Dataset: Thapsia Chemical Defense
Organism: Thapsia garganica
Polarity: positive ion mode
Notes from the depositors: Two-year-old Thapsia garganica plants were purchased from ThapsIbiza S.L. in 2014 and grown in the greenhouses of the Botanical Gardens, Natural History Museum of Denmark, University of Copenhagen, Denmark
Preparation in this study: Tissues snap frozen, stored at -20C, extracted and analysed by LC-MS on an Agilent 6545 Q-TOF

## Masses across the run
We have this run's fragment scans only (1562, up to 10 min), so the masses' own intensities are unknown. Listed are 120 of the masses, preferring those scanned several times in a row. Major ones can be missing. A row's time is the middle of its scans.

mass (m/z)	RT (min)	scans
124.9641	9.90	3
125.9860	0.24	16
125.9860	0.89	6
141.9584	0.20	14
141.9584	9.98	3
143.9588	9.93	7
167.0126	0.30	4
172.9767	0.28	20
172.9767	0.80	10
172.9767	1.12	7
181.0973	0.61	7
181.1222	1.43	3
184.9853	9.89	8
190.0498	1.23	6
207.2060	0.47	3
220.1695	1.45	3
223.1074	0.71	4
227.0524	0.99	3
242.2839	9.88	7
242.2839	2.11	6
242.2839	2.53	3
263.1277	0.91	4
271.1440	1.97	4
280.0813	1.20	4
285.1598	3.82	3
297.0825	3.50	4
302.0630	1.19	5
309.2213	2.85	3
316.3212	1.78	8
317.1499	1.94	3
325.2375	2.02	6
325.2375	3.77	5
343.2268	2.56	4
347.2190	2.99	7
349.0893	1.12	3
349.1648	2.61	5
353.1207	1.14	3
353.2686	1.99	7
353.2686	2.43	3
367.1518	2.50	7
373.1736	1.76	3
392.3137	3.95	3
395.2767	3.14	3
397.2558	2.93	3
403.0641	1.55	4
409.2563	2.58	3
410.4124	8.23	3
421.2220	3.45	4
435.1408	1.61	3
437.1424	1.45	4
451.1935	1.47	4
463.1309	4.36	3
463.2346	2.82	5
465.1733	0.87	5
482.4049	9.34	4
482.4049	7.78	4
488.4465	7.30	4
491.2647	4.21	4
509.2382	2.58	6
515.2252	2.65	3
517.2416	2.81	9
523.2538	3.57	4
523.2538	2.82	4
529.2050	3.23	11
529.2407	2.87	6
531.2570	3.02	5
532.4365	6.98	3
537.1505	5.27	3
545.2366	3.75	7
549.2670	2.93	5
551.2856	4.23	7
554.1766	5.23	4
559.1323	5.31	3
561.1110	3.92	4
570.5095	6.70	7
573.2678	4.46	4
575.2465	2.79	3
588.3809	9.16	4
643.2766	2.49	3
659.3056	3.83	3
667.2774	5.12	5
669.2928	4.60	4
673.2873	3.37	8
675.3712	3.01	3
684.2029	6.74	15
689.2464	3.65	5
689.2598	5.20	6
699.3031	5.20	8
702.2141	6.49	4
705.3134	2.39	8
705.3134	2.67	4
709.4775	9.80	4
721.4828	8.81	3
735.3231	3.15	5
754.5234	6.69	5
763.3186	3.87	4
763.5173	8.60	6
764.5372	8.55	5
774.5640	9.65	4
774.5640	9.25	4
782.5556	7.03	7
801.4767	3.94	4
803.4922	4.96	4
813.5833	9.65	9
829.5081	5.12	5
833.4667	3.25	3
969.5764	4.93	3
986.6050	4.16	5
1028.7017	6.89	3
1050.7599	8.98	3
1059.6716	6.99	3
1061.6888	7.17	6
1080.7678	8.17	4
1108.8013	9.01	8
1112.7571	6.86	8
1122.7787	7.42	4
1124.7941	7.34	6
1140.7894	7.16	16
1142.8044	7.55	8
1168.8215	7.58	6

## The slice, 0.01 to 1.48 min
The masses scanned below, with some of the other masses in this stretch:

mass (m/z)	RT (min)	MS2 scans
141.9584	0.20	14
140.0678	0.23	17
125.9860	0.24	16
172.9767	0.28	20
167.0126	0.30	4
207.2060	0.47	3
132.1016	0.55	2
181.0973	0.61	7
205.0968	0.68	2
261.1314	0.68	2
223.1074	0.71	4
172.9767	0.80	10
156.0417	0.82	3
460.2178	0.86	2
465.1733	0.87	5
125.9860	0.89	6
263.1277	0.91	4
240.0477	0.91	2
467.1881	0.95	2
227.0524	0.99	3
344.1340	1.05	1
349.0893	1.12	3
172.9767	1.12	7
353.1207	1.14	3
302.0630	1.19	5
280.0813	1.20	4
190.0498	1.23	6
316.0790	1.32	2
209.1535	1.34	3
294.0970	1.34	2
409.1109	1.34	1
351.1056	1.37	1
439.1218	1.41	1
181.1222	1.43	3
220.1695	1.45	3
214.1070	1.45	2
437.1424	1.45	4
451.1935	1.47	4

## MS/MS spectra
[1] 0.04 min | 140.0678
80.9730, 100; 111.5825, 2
Likely inorganic or metal-containing ion. This scan alone may not settle the call. Confidence 0.70.

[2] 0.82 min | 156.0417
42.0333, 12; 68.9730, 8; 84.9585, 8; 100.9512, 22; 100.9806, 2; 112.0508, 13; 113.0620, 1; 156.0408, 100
Mass differences fit CO2 to 112.0508. Best ion formula, uncertain: C3H11NO4P+. This scan alone may not settle the call.

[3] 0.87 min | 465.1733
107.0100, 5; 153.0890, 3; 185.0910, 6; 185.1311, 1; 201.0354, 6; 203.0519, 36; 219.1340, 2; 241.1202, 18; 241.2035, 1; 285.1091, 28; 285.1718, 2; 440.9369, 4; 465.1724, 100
C21H30NaO10+; most likely C21H30O10 as [M+Na]+. No structure assigned. Confidence 0.94.

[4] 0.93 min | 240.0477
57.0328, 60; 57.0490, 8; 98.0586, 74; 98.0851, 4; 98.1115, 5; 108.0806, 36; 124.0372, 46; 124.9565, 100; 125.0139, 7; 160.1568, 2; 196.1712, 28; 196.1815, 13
Fragments with one fitting formula: 57.0328 C3H5O+. No confident formula. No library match.

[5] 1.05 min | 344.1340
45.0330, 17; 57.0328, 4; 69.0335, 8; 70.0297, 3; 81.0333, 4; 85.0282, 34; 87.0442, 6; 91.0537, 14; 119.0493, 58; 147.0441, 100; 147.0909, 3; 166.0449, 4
Assigned product ions: 147.0441 C9H7O2+, 119.0493 C8H7O+, 91.0537 C7H7+, 85.0282 C4H5O2+, 69.0335 C4H5O+, 45.0330 C2H5O+. C15H22NO8+; most likely C15H18O8 as [M+NH4]+. No structure assigned. Confidence 0.96. Likely class: Organooxygen compounds.

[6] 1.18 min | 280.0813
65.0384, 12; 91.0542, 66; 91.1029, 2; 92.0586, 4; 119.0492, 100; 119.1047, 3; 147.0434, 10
Peaks explained: 119.0492 C8H7O+, 91.0542 C7H7+, 65.0384 C5H5+. Composition C13H14NO6+; not identified further. Confidence 0.99. Likely class: Carboxylic acids and derivatives.

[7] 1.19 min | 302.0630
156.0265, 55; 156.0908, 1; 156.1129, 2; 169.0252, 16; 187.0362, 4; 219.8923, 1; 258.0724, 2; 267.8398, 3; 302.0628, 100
Fragment formulas: 187.0362 C9H8NaO3+, 169.0252 C9H6NaO2+, 156.0265 C4H7NNaO4+. C13H13NNaO6+; most likely C13H13NO6 as [M+Na]+. No structure assigned. Confidence 0.99. Likely class: Carboxylic acids and derivatives.
Possible structures for C13H13NO6 [M+Na]+ (probability):
  N-Coumaroyl-aspartic acid, O=C(O)CC(NC(=O)C=Cc1ccc(O)cc1)C(=O)O: 21%
  O=C(O)CN(CC(=O)O)C(=O)C=Cc1ccc(O)cc1: 9%
  O=C(O)CC(NC(=O)C=Cc1ccccc1O)C(=O)O (in silico): 4%
  not listed: 66%

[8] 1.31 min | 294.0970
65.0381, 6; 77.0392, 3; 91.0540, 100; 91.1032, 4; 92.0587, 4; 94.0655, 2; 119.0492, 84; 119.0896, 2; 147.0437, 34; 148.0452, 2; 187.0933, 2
Fragments: 147.0437 C9H7O2+, 119.0492 C8H7O+, 91.0540 C7H7+, 65.0381 C5H5+. Best ion formula, uncertain: C14H16NO6+. Confidence 0.88.

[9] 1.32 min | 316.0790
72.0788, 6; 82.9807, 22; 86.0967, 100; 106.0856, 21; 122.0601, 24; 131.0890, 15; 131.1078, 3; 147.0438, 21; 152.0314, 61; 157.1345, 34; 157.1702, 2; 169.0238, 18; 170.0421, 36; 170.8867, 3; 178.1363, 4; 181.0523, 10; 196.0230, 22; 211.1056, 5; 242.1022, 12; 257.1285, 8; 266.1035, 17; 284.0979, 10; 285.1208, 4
Best ion formula, uncertain: C14H15NNaO6+. Another ion of the same compound would help confirm this.

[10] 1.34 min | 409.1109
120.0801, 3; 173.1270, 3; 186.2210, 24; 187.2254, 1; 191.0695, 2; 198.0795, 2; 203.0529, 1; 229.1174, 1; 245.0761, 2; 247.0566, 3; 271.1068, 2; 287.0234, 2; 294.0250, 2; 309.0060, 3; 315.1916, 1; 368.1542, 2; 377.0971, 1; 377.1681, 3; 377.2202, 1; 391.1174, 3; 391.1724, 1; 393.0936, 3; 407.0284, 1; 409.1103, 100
Mass differences fit C6H10O5 to 247.0566. Fragments with one fitting formula: 120.0801 C8H10N+. No confident formula. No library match.

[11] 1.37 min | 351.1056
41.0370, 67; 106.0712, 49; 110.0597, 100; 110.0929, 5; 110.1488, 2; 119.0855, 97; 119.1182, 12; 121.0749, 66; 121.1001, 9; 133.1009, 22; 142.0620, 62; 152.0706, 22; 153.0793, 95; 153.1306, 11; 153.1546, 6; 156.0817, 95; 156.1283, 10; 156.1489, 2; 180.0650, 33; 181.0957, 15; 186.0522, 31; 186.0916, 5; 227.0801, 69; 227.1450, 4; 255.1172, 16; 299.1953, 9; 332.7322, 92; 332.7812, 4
Fragments with one fitting formula: 133.1009 C10H13+, 119.1182 C5H15N2O+, 119.0855 C9H11+. No confident formula. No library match.

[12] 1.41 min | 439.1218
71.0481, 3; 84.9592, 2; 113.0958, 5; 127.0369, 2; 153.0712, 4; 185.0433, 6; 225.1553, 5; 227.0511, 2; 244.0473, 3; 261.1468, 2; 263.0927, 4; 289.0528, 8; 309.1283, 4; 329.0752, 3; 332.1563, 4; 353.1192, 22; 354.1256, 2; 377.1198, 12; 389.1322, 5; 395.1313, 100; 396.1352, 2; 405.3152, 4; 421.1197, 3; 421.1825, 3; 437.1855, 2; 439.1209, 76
Mass differences fit CO2 to 395.1313, C3H2O3 to 353.1192. Peaks explained: 395.1313 C17H24NaO9+, 377.1198 C17H22NaO8+, 353.1192 C15H22NaO8+, 185.0433 C8H9O5+. Best ion formula, uncertain: C18H24NaO11+. Confidence 0.84.

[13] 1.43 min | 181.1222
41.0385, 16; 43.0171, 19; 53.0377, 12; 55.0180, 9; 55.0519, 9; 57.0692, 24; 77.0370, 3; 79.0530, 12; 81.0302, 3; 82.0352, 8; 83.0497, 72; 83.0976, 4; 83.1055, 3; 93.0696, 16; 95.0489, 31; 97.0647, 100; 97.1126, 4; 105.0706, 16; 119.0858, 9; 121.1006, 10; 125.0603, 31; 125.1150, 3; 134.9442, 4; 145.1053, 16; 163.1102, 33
Fragment formulas: 163.1102 C11H15O+, 125.0603 C7H9O2+, 97.0647 C6H9O+, 83.0497 C5H7O+. Composition C11H17O2+; not identified further. Confidence 0.99.

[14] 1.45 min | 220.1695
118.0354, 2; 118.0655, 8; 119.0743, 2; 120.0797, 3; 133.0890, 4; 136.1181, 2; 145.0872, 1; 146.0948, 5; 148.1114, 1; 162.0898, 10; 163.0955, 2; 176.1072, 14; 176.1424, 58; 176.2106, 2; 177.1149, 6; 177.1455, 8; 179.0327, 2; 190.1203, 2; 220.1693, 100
Peaks explained: 176.1424 C12H18N+, 176.1072 C11H14NO+, 162.0898 C10H12NO+, 120.0797 C8H10N+, 118.0655 C8H8N+. C14H22NO+; most likely C14H21NO as [M+H]+. No structure assigned. Confidence 0.95.
Possible structures for C14H21NO [M+H]+ (probability):
  4-(4-butylphenyl)morpholine, CCCCc1ccc(N2CCOCC2)cc1: 14%
  4-[4-(2-methylpropyl)phenyl]morpholine, CC(C)Cc1ccc(N2CCOCC2)cc1: 5%
  4-[3-(2-methylpropyl)phenyl]morpholine, CC(C)Cc1cccc(N2CCOCC2)c1: 4%
  not listed: 77%

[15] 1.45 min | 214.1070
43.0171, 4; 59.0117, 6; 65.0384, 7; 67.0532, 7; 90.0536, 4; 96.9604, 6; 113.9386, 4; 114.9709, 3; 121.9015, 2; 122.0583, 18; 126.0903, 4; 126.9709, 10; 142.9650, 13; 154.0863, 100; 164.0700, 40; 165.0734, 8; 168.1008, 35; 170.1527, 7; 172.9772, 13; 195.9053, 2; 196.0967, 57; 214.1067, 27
Assigned ions: 196.0967 C10H14NO3+, 168.1008 C9H14NO2+, 164.0700 C9H10NO2+, 154.0863 C8H12NO2+. C10H16NO4+; most likely C10H15NO4 as [M+H]+. No structure assigned. Confidence 0.94.

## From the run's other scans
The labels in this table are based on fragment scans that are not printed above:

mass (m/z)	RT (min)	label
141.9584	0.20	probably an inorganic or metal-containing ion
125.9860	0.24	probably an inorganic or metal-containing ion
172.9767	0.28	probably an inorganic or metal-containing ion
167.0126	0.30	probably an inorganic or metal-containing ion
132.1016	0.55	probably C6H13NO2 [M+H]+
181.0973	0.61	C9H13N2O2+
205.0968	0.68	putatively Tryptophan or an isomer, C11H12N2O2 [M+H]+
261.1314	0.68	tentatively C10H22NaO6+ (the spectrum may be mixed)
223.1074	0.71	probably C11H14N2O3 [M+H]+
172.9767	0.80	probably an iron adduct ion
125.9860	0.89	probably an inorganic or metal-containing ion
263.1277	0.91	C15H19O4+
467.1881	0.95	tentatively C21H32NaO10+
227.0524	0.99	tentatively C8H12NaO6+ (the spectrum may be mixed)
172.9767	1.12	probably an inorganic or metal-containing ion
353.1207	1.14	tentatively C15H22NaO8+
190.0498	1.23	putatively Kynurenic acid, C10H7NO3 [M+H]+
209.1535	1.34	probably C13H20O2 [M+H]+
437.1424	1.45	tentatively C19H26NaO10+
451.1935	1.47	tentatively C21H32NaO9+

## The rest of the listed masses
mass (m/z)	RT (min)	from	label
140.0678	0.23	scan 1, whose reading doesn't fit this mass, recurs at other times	unassigned (perhaps background, or a peak's tail)
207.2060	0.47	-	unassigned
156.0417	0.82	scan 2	tentatively C3H11NO4P+
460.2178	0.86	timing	probably [M+NH4]+ of the molecule that gives 465.1733 (C21H30O10)
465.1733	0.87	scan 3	probably C21H30O10 [M+Na]+
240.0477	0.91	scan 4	unassigned
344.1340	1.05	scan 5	probably C15H18O8 [M+NH4]+
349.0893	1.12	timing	probably [M+Na]+ of the molecule that gives 344.1340 (C15H18O8)
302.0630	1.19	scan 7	probably C13H13NO6 [M+Na]+
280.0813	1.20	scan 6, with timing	probably [M+H]+ of the molecule that gives 302.0630 (C13H13NO6)
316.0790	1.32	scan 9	tentatively C14H15NNaO6+
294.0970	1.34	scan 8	tentatively C14H16NO6+
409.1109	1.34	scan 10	unassigned
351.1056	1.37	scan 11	unassigned
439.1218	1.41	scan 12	tentatively C18H24NaO11+
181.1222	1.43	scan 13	C11H17O2+
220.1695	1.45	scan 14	probably C14H21NO [M+H]+
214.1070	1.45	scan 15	probably C10H15NO4 [M+H]+

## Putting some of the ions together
- At 0.87 min, 2 masses probably come from one molecule, C21H30O10: 465.1733 [M+Na]+ and 460.2178 [M+NH4]+.
- At 1.05 min, 2 masses probably come from one molecule, C15H18O8: 344.1340 [M+NH4]+ and 349.0893 [M+Na]+.
- At 1.19 min, 2 masses probably come from one molecule, C13H13NO6: 302.0630 [M+Na]+ and 280.0813 [M+H]+.